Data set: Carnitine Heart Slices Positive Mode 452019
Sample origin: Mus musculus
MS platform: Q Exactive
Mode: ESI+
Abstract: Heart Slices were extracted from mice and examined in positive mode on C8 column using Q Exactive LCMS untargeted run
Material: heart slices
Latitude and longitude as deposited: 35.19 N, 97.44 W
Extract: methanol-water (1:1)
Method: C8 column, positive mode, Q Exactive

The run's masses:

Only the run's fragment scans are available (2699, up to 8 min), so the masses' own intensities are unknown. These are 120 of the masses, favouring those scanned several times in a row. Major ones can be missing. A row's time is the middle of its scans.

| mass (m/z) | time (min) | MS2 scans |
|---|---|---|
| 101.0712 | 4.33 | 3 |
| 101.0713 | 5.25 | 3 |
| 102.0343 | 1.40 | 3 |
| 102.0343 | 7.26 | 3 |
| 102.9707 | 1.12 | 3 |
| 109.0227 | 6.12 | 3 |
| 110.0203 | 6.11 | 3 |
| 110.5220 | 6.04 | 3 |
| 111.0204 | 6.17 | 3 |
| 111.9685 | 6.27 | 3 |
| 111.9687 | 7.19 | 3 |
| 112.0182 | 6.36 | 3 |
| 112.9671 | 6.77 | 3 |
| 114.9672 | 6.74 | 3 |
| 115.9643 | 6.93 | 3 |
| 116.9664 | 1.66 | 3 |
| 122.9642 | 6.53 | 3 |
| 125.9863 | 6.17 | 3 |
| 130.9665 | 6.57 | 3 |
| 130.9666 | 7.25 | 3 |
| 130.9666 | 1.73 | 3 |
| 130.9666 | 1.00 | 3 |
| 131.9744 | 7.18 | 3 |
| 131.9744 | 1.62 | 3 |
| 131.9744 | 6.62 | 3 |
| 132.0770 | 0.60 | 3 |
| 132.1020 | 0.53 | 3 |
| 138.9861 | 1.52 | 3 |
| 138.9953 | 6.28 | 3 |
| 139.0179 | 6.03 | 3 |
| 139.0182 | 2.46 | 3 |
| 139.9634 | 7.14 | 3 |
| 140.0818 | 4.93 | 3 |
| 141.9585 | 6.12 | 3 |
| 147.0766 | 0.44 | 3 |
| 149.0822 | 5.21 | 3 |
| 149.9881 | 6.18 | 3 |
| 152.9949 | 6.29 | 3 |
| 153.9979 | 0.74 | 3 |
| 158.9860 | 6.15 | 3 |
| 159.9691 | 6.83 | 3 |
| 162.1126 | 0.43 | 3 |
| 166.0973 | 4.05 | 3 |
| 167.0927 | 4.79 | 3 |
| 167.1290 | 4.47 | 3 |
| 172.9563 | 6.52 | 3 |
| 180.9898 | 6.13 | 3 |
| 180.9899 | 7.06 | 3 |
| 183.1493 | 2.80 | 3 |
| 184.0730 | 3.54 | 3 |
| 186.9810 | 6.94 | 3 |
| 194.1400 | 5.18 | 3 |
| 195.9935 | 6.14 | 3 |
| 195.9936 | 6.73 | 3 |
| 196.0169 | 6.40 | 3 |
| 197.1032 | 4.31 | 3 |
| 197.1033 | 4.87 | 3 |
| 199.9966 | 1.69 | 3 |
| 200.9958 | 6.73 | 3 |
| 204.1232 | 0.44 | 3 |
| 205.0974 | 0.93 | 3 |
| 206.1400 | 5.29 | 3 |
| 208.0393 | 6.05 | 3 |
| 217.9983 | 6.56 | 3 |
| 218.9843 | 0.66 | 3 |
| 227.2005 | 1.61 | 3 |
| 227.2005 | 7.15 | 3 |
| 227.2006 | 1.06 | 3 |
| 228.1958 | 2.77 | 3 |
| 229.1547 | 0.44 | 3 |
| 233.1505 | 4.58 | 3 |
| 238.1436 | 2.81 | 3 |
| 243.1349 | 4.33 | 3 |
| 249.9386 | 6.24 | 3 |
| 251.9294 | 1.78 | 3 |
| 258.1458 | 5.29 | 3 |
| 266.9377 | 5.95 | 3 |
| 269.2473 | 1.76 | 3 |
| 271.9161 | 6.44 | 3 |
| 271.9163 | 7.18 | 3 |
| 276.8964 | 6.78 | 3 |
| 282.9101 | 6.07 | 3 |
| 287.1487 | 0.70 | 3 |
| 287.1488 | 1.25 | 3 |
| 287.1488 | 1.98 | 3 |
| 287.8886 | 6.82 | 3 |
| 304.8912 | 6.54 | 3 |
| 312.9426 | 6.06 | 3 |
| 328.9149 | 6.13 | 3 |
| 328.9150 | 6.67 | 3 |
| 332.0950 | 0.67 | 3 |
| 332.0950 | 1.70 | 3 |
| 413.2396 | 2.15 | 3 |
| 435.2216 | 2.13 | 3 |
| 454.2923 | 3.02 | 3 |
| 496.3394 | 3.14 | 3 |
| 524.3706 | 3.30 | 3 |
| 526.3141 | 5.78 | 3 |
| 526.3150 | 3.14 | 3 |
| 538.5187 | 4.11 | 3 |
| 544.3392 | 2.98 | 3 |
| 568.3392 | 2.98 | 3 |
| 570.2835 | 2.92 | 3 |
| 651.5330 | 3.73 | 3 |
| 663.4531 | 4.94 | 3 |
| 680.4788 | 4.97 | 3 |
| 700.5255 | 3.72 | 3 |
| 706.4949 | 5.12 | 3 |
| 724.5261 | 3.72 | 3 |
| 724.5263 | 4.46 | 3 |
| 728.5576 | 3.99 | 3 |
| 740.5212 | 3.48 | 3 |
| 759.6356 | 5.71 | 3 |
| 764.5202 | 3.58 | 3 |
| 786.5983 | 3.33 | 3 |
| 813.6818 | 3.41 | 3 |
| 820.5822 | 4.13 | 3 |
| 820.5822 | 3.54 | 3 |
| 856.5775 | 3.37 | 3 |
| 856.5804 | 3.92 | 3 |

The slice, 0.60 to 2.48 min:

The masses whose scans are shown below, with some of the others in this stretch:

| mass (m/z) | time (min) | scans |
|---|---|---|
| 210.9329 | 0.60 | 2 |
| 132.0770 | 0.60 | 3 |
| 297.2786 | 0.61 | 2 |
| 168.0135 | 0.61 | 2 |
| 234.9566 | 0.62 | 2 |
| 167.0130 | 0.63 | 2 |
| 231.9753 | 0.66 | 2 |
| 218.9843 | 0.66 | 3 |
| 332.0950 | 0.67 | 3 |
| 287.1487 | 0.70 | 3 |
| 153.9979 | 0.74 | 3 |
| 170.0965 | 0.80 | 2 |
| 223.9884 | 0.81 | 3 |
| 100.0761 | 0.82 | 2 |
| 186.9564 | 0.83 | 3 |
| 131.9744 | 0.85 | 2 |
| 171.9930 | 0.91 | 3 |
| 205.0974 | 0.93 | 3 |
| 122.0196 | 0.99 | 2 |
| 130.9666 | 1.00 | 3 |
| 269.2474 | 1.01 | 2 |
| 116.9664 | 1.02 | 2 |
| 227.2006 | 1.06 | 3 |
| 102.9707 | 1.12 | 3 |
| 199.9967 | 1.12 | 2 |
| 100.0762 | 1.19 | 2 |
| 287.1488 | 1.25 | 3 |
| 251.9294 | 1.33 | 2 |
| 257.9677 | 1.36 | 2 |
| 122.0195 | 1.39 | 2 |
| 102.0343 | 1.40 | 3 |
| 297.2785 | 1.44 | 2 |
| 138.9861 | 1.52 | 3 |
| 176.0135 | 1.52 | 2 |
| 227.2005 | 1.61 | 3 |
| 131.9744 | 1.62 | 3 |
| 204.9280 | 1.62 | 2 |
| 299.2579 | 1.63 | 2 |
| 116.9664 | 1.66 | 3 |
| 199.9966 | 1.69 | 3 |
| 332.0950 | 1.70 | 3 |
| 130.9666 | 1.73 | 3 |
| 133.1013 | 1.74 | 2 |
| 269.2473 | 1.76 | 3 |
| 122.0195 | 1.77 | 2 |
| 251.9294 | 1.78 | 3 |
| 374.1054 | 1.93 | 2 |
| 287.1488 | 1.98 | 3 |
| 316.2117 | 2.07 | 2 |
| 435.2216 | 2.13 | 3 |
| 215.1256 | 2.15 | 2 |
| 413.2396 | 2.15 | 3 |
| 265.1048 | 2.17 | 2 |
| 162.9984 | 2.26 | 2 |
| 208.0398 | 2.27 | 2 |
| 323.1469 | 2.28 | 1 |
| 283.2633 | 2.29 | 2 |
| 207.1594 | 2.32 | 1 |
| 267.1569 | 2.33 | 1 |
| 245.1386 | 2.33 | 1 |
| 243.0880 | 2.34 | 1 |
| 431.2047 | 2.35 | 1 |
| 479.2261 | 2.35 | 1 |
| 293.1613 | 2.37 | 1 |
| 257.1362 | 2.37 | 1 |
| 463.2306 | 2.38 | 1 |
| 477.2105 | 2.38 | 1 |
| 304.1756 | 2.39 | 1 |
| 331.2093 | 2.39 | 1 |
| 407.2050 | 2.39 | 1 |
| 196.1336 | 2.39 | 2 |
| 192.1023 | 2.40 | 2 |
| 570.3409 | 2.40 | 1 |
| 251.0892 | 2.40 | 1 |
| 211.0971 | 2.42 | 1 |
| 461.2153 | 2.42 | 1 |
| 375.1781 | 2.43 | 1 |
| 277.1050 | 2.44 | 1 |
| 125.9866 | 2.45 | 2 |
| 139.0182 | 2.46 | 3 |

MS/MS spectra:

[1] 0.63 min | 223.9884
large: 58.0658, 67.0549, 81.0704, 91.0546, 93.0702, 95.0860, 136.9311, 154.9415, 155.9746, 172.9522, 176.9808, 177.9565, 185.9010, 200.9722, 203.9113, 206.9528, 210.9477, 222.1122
Reads as inorganic or metal-containing ion.

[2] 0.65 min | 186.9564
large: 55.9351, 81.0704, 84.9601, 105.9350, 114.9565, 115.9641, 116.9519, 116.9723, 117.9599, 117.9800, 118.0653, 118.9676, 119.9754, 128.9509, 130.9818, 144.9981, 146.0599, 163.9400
Reads as inorganic or metal-containing ion.

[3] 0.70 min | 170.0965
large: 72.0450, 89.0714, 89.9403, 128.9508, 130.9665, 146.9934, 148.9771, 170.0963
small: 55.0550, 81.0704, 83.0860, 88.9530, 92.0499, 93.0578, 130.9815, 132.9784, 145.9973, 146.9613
Tentative composition C12H12N+. Much of the strong signal is not assigned to this ion.

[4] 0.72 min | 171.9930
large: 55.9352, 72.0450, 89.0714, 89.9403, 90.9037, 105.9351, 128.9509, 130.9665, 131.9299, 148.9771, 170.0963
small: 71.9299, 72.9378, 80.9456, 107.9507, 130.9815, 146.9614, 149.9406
Reads as inorganic or metal-containing ion.

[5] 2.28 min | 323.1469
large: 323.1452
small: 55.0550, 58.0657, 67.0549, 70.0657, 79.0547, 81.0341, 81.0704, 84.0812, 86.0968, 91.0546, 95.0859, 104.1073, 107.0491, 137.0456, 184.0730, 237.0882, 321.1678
Small ions: 104.1073 C5H14NO+, 95.0859 C7H11+, 91.0546 C7H7+, 86.0968 C5H12N+, 84.0812 C5H10N+, 81.0704 C6H9+, 81.0341 C5H5O+, 79.0547 C6H7+, 70.0657 C4H8N+, 67.0549 C5H7+, 58.0657 C3H8N+, 55.0550 C4H7+. Commonly read as 104.1073 (choline), 91.0546 (benzyl or tropylium), 84.0812 (lysine or pipecolate immonium), though other structures fit.

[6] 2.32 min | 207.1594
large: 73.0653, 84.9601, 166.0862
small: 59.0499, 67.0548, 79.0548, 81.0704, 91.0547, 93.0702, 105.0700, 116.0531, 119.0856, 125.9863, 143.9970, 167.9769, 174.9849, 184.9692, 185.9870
Tentative composition C10H23O4+.
Assigned peaks:
- m/z 59.0499 C3H7O+
- m/z 67.0548 C5H7+
- m/z 73.0653 C4H9O+
- m/z 79.0548 C6H7+
- m/z 81.0704 C6H9+
- m/z 91.0547 C7H7+
- m/z 93.0702 C7H9+
- m/z 105.0700 C8H9+
- m/z 119.0856 C9H11+
Chance of each structure for C10H22O4 [M+H]+:
- 0.11 COCC(C)OCC(C)OCC(C)O
- 0.04 CC(CCO)CC(O)C(O)C(C)(C)O (in silico)
- 0.85 not listed

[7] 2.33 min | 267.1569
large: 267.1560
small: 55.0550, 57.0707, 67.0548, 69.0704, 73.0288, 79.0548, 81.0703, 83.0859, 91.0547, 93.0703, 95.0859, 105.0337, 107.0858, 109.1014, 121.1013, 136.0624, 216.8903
Tentative composition C13H24NaO4+. A better scan would help confirm this.
Assigned peaks:
- m/z 55.0550 C4H7+
- m/z 57.0707 C4H9+
- m/z 67.0548 C5H7+
- m/z 69.0704 C5H9+
- m/z 73.0288 C3H5O2+
- m/z 79.0548 C6H7+
- m/z 81.0703 C6H9+
- m/z 83.0859 C6H11+
- m/z 91.0547 C7H7+
- m/z 93.0703 C7H9+
- m/z 95.0859 C7H11+
- m/z 105.0337 C7H5O+
- m/z 107.0858 C8H11+
- m/z 109.1014 C8H13+
- m/z 121.1013 C9H13+
- m/z 267.1560 C13H24NaO4+ (precursor)

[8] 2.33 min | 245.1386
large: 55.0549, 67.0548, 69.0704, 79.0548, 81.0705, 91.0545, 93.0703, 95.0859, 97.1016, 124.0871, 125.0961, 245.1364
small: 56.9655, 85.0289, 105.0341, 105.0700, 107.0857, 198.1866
Small ions: 124.0871 C6H10N3+, 107.0857 C8H11+, 97.1016 C7H13+, 95.0859 C7H11+, 93.0703 C7H9+, 85.0289 C4H5O2+, 81.0705 C6H9+, 79.0548 C6H7+, 69.0704 C5H9+, 67.0548 C5H7+, 55.0549 C4H7+.

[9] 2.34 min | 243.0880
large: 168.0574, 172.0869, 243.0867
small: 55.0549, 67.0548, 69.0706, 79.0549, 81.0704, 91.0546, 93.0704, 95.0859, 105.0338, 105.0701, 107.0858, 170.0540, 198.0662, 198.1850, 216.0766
Precursor loses CH3NO to 198.0662, C2H5NO2 to 168.0574. Small ions: 172.0869 C10H10N3+, 107.0858 C8H11+, 105.0701 C8H9+, 95.0859 C7H11+, 93.0704 C7H9+, 91.0546 C7H7+, 81.0704 C6H9+, 79.0549 C6H7+, 69.0706 C5H9+, 67.0548 C5H7+, 55.0549 C4H7+. Commonly read as 91.0546 (benzyl or tropylium), though other structures fit. Tentative formulas, best first: C12H11N4O2+ 0.16.

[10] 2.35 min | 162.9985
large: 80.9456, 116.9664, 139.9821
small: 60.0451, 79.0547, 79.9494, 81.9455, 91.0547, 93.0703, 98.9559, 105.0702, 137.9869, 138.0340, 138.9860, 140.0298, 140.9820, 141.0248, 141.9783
Reads as inorganic or metal-containing ion. A better scan would help confirm this.

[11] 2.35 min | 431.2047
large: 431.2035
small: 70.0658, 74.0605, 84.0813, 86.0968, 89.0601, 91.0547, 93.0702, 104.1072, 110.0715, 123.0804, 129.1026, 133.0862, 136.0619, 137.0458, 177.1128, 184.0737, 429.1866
Small ions: 133.0862 C6H13O3+, 129.1026 C6H13N2O+, 110.0715 C5H8N3+, 104.1072 C5H14NO+, 93.0702 C7H9+, 91.0547 C7H7+, 89.0601 C4H9O2+, 86.0968 C5H12N+, 84.0813 C5H10N+, 74.0605 C3H8NO+, 70.0658 C4H8N+. Commonly read as 133.0862 (polyethylene glycol unit), 110.0715 (histidine immonium), 104.1072 (choline), though other structures fit.

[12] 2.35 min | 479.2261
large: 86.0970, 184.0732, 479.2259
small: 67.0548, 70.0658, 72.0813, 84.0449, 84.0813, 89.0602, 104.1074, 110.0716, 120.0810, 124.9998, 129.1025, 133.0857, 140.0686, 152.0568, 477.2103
Small ions: 129.1025 C6H13N2O+, 120.0810 C8H10N+, 110.0716 C5H8N3+, 104.1074 C5H14NO+, 89.0602 C4H9O2+, 86.0970 C5H12N+, 84.0813 C5H10N+, 84.0449 C4H6NO+, 72.0813 C4H10N+, 70.0658 C4H8N+, 67.0548 C5H7+. Commonly read as 120.0810 (phenylalanine immonium), 110.0716 (histidine immonium), 104.1074 (choline), though other structures fit.

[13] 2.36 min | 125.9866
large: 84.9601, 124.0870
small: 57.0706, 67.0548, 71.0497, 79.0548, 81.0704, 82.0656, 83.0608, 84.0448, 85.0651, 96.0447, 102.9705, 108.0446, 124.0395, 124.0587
No confident match or formula.

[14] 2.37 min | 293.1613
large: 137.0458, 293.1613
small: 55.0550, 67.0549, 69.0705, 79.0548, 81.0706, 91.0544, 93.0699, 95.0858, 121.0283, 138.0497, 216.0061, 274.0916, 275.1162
Tentative formulas, best first: C14H21N4O3+ 0.56. The first would be C14H20N4O3 as [M+H]+. Under C14H21N4O3+: peaks explained: 137.0458 C5H5N4O+, 95.0858 C7H11+, 79.0548 C6H7+, 69.0705 C5H9+, 67.0549 C5H7+, 55.0550 C4H7+.

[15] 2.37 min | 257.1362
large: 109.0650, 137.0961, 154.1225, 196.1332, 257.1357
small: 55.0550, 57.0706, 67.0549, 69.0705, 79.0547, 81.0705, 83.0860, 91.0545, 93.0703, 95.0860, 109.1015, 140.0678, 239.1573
Small ions: 95.0860 C7H11+, 93.0703 C7H9+, 91.0545 C7H7+, 83.0860 C6H11+, 81.0705 C6H9+, 79.0547 C6H7+, 69.0705 C5H9+, 67.0549 C5H7+, 57.0706 C4H9+, 55.0550 C4H7+.

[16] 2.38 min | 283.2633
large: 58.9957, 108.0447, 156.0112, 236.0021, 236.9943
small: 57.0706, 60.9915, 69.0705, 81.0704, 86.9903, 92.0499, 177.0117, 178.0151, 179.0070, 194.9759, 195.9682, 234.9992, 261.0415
The ion is C18H35O2+. A better scan would help confirm this. Much of the strong signal is not assigned to this ion.

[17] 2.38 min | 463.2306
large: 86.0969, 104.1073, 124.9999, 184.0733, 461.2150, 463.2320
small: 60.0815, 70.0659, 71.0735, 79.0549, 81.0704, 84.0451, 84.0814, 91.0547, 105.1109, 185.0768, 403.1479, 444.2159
Small ions: 104.1073 C5H14NO+, 86.0969 C5H12N+, 70.0659 C4H8N+, 60.0815 C3H10N+. Commonly read as 104.1073 (choline), though other structures fit.

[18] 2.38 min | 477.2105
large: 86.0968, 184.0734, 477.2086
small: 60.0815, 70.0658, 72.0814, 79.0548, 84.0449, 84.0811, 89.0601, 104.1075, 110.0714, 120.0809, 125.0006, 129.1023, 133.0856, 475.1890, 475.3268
Small ions: 120.0809 C8H10N+, 110.0714 C5H8N3+, 104.1075 C5H14NO+, 89.0601 C4H9O2+, 86.0968 C5H12N+, 84.0811 C5H10N+, 84.0449 C4H6NO+, 79.0548 C6H7+, 72.0814 C4H10N+, 70.0658 C4H8N+, 60.0815 C3H10N+. Commonly read as 120.0809 (phenylalanine immonium), 104.1075 (choline), 89.0601 (polyethylene glycol unit), though other structures fit.

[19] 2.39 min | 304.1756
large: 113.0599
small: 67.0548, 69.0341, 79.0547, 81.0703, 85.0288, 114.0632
Likely C=C(C)C(=O)OCCOCCOCCOC(=O)C(=C)C (C14H22O6, [M+NH4]+). Class: Carboxylic acids and derivatives.
Assigned peaks:
- m/z 69.0341 C4H5O+ (*C(=O)C(=C)C)
- m/z 85.0288 C4H5O2+ (*OC(=O)C(=C)C)
- m/z 113.0599 C6H9O2+ (*CCOC(=O)C(=C)C)
Chance of each structure for C14H22O6 [M+NH4]+:
- 0.72 C=C(C)C(=O)OCCOCCOCCOC(=O)C(=C)C
- 0.28 not listed

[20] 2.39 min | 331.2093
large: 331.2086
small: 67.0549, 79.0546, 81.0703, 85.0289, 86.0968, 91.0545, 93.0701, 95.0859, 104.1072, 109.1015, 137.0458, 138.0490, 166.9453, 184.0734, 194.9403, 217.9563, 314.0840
Tentatively PPG (5), CC(O)COC(C)COC(C)COC(C)COC(C)CO or a related isomer (C15H32O6, [M+Na]+). Another ion of the same compound would help confirm this.
Assigned peaks:
- m/z 67.0549 C5H7+
- m/z 79.0546 C6H7+
- m/z 81.0703 C6H9+
- m/z 85.0289 C4H5O2+
- m/z 91.0545 C7H7+
- m/z 93.0701 C7H9+
- m/z 95.0859 C7H11+
- m/z 109.1015 C8H13+
- m/z 137.0458 C4H9O5+
- m/z 331.2086 C15H32NaO6+ (precursor)

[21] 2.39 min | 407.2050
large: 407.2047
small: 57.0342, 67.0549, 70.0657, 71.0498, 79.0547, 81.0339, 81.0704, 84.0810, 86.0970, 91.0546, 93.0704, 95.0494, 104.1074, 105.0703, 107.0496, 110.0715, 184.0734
Small ions: 110.0715 C5H8N3+, 107.0496 C7H7O+, 105.0703 C8H9+, 104.1074 C5H14NO+, 95.0494 C6H7O+, 93.0704 C7H9+, 91.0546 C7H7+, 86.0970 C5H12N+, 84.0810 C5H10N+, 81.0704 C6H9+, 81.0339 C5H5O+, 79.0547 C6H7+, 71.0498 C4H7O+, 70.0657 C4H8N+, 67.0549 C5H7+, 57.0342 C3H5O+. Commonly read as 110.0715 (histidine immonium), 104.1074 (choline), 91.0546 (benzyl or tropylium), though other structures fit.

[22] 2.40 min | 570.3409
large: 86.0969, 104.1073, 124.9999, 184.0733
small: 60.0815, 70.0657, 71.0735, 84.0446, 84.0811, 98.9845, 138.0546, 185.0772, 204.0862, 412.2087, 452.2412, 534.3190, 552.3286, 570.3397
Tentatively the lipid LPC 18:1;O3 (C26H52NO10P, [M+H]+).
Assigned peaks:
- m/z 60.0815 C3H10N+
- m/z 70.0657 C4H8N+
- m/z 84.0446 C4H6NO+
- m/z 84.0811 C5H10N+
- m/z 86.0969 C5H12N+
- m/z 104.1073 C5H14NO+
- m/z 124.9999 C2H6O4P+
- m/z 138.0546 C7H8NO2+
- m/z 184.0733 C5H15NO4P+
- m/z 412.2087 C17H35NO8P+
- m/z 452.2412 C20H39NO8P+
- m/z 534.3190 C26H49NO8P+ loss of 2 H2O
- m/z 552.3286 C26H51NO9P+ loss of H2O
- m/z 570.3397 C26H53NO10P+ (precursor)

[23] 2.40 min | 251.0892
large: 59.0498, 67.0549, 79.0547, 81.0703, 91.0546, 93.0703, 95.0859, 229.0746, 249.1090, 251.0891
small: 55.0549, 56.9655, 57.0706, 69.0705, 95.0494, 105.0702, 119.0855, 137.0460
Tentative composition C11H16NaO5+. Another ion of the same compound would help confirm this.
Assigned peaks:
- m/z 55.0549 C4H7+
- m/z 57.0706 C4H9+
- m/z 59.0498 C3H7O+
- m/z 67.0549 C5H7+
- m/z 69.0705 C5H9+
- m/z 79.0547 C6H7+
- m/z 81.0703 C6H9+
- m/z 91.0546 C7H7+
- m/z 93.0703 C7H9+
- m/z 95.0494 C6H7O+
- m/z 95.0859 C7H11+
- m/z 105.0702 C8H9+
- m/z 119.0855 C9H11+
- m/z 251.0891 C11H16NaO5+ (precursor)

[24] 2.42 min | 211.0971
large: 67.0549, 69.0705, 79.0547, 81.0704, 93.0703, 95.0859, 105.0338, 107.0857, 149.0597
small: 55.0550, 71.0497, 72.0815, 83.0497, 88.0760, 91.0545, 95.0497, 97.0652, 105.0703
C11H15O4+; most likely C11H14O4 as [M+H]+. No structure assigned. A better scan would help confirm this.
Assigned peaks:
- m/z 55.0550 C4H7+
- m/z 67.0549 C5H7+
- m/z 69.0705 C5H9+
- m/z 71.0497 C4H7O+
- m/z 79.0547 C6H7+
- m/z 81.0704 C6H9+
- m/z 83.0497 C5H7O+
- m/z 91.0545 C7H7+
- m/z 93.0703 C7H9+
- m/z 95.0497 C6H7O+
- m/z 95.0859 C7H11+
- m/z 97.0652 C6H9O+
- m/z 105.0338 C7H5O+
- m/z 105.0703 C8H9+
- m/z 107.0857 C8H11+
- m/z 149.0597 C9H9O2+ loss of C2H6O2

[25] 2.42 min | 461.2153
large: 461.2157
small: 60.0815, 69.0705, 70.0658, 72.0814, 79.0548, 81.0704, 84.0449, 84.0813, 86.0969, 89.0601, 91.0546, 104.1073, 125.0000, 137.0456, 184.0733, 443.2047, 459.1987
Small ions: 104.1073 C5H14NO+, 91.0546 C7H7+, 89.0601 C4H9O2+, 86.0969 C5H12N+, 84.0813 C5H10N+, 84.0449 C4H6NO+, 81.0704 C6H9+, 79.0548 C6H7+, 70.0658 C4H8N+, 69.0705 C5H9+, 60.0815 C3H10N+. Commonly read as 104.1073 (choline), 70.0658 (proline immonium), though other structures fit.

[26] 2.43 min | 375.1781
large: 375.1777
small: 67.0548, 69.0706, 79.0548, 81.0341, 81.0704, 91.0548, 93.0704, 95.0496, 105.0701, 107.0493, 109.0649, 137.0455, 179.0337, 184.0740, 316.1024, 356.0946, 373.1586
Small ions: 107.0493 C7H7O+, 105.0701 C8H9+, 95.0496 C6H7O+, 93.0704 C7H9+, 91.0548 C7H7+, 81.0704 C6H9+, 81.0341 C5H5O+, 79.0548 C6H7+, 69.0706 C5H9+, 67.0548 C5H7+. Commonly read as 91.0548 (benzyl or tropylium), though other structures fit.

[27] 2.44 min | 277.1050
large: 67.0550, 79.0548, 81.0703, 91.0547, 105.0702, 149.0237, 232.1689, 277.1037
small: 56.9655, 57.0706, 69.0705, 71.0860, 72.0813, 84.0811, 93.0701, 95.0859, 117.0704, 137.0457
Small ions: 117.0704 C9H9+, 105.0702 C8H9+, 95.0859 C7H11+, 93.0701 C7H9+, 91.0547 C7H7+, 84.0811 C5H10N+, 81.0703 C6H9+, 79.0548 C6H7+, 72.0813 C4H10N+, 71.0860 C5H11+, 69.0705 C5H9+, 67.0550 C5H7+, 57.0706 C4H9+. Commonly read as 91.0547 (benzyl or tropylium), 84.0811 (lysine or pipecolate immonium), though other structures fit.

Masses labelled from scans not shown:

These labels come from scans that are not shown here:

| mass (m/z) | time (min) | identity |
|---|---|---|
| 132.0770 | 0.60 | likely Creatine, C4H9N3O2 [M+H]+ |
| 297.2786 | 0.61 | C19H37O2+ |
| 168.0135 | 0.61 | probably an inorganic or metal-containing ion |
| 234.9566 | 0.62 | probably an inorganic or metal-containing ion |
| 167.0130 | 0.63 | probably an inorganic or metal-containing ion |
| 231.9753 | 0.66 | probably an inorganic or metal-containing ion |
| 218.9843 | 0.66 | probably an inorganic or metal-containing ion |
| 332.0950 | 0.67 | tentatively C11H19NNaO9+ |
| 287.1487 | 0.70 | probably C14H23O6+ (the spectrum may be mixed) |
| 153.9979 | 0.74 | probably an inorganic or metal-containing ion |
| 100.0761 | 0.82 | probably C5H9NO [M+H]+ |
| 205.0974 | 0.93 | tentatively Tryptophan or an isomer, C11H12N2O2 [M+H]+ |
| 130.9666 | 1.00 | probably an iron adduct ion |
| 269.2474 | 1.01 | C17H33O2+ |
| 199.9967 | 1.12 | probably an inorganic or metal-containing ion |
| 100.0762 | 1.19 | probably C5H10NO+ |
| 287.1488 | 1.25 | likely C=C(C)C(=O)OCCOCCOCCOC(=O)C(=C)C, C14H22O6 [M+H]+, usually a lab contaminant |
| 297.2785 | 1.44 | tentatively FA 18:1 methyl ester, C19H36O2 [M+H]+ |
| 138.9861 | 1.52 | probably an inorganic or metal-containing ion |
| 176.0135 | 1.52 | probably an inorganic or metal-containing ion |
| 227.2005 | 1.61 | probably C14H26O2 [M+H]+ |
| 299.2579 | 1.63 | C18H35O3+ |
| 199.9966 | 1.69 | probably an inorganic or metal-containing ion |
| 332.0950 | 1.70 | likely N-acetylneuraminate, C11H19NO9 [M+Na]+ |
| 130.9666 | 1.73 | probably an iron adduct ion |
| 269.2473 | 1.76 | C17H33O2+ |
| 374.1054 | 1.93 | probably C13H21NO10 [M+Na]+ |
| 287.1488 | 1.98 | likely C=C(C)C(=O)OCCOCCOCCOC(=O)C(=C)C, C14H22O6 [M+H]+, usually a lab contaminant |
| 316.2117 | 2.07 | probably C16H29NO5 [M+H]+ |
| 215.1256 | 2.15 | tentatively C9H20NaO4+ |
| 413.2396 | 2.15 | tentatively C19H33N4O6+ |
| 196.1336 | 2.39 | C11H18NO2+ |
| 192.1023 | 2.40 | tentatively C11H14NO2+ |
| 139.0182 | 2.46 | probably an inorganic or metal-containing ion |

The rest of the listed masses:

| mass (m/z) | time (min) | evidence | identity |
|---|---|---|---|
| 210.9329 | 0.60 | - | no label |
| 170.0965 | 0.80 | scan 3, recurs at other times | tentatively C12H12N+ (the spectrum may be mixed) (perhaps background, or a peak's tail) |
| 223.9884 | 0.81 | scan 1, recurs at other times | probably an inorganic or metal-containing ion (perhaps background, or a peak's tail) |
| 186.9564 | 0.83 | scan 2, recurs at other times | probably an inorganic or metal-containing ion (perhaps background, or a peak's tail) |
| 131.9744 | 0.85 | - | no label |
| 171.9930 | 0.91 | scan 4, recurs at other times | probably an inorganic or metal-containing ion (perhaps background, or a peak's tail) |
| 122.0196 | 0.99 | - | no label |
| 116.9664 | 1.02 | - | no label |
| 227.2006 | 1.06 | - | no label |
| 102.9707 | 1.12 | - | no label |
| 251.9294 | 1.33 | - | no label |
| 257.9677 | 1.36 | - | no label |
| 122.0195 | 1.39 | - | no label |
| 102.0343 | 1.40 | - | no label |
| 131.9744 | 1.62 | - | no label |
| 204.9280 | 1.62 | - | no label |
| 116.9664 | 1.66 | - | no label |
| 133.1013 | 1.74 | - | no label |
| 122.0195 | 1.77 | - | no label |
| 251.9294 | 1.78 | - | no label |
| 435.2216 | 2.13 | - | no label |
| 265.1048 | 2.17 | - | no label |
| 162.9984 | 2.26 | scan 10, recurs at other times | probably an inorganic or metal-containing ion (perhaps background, or a peak's tail) |
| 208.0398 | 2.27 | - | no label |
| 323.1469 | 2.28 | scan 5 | no label |
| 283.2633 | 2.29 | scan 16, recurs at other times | probably C18H35O2+ (the spectrum may be mixed) (perhaps background, or a peak's tail) |
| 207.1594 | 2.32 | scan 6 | tentatively C10H23O4+ |
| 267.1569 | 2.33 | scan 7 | tentatively C13H24NaO4+ |
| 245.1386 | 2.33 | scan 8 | no label |
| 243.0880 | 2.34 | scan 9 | no label |
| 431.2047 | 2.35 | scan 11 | no label |
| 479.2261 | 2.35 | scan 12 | no label |
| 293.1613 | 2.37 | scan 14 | no label |
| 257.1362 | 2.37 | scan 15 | no label |
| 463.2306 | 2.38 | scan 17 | no label |
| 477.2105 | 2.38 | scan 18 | no label |
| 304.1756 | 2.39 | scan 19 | likely C=C(C)C(=O)OCCOCCOCCOC(=O)C(=C)C, C14H22O6 [M+NH4]+, usually a lab contaminant |
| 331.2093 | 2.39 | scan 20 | tentatively PPG (5) or an isomer, C15H32O6 [M+Na]+, usually a lab contaminant |
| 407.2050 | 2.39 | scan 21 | no label |
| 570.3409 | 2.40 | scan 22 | tentatively LPC 18:1;O3, C26H52NO10P [M+H]+ |
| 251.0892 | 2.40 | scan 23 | tentatively C11H16NaO5+ |
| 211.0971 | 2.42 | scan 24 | probably C11H14O4 [M+H]+ |
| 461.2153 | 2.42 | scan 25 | no label |
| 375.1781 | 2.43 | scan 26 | no label |
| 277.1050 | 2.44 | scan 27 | no label |
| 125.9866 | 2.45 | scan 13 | no label |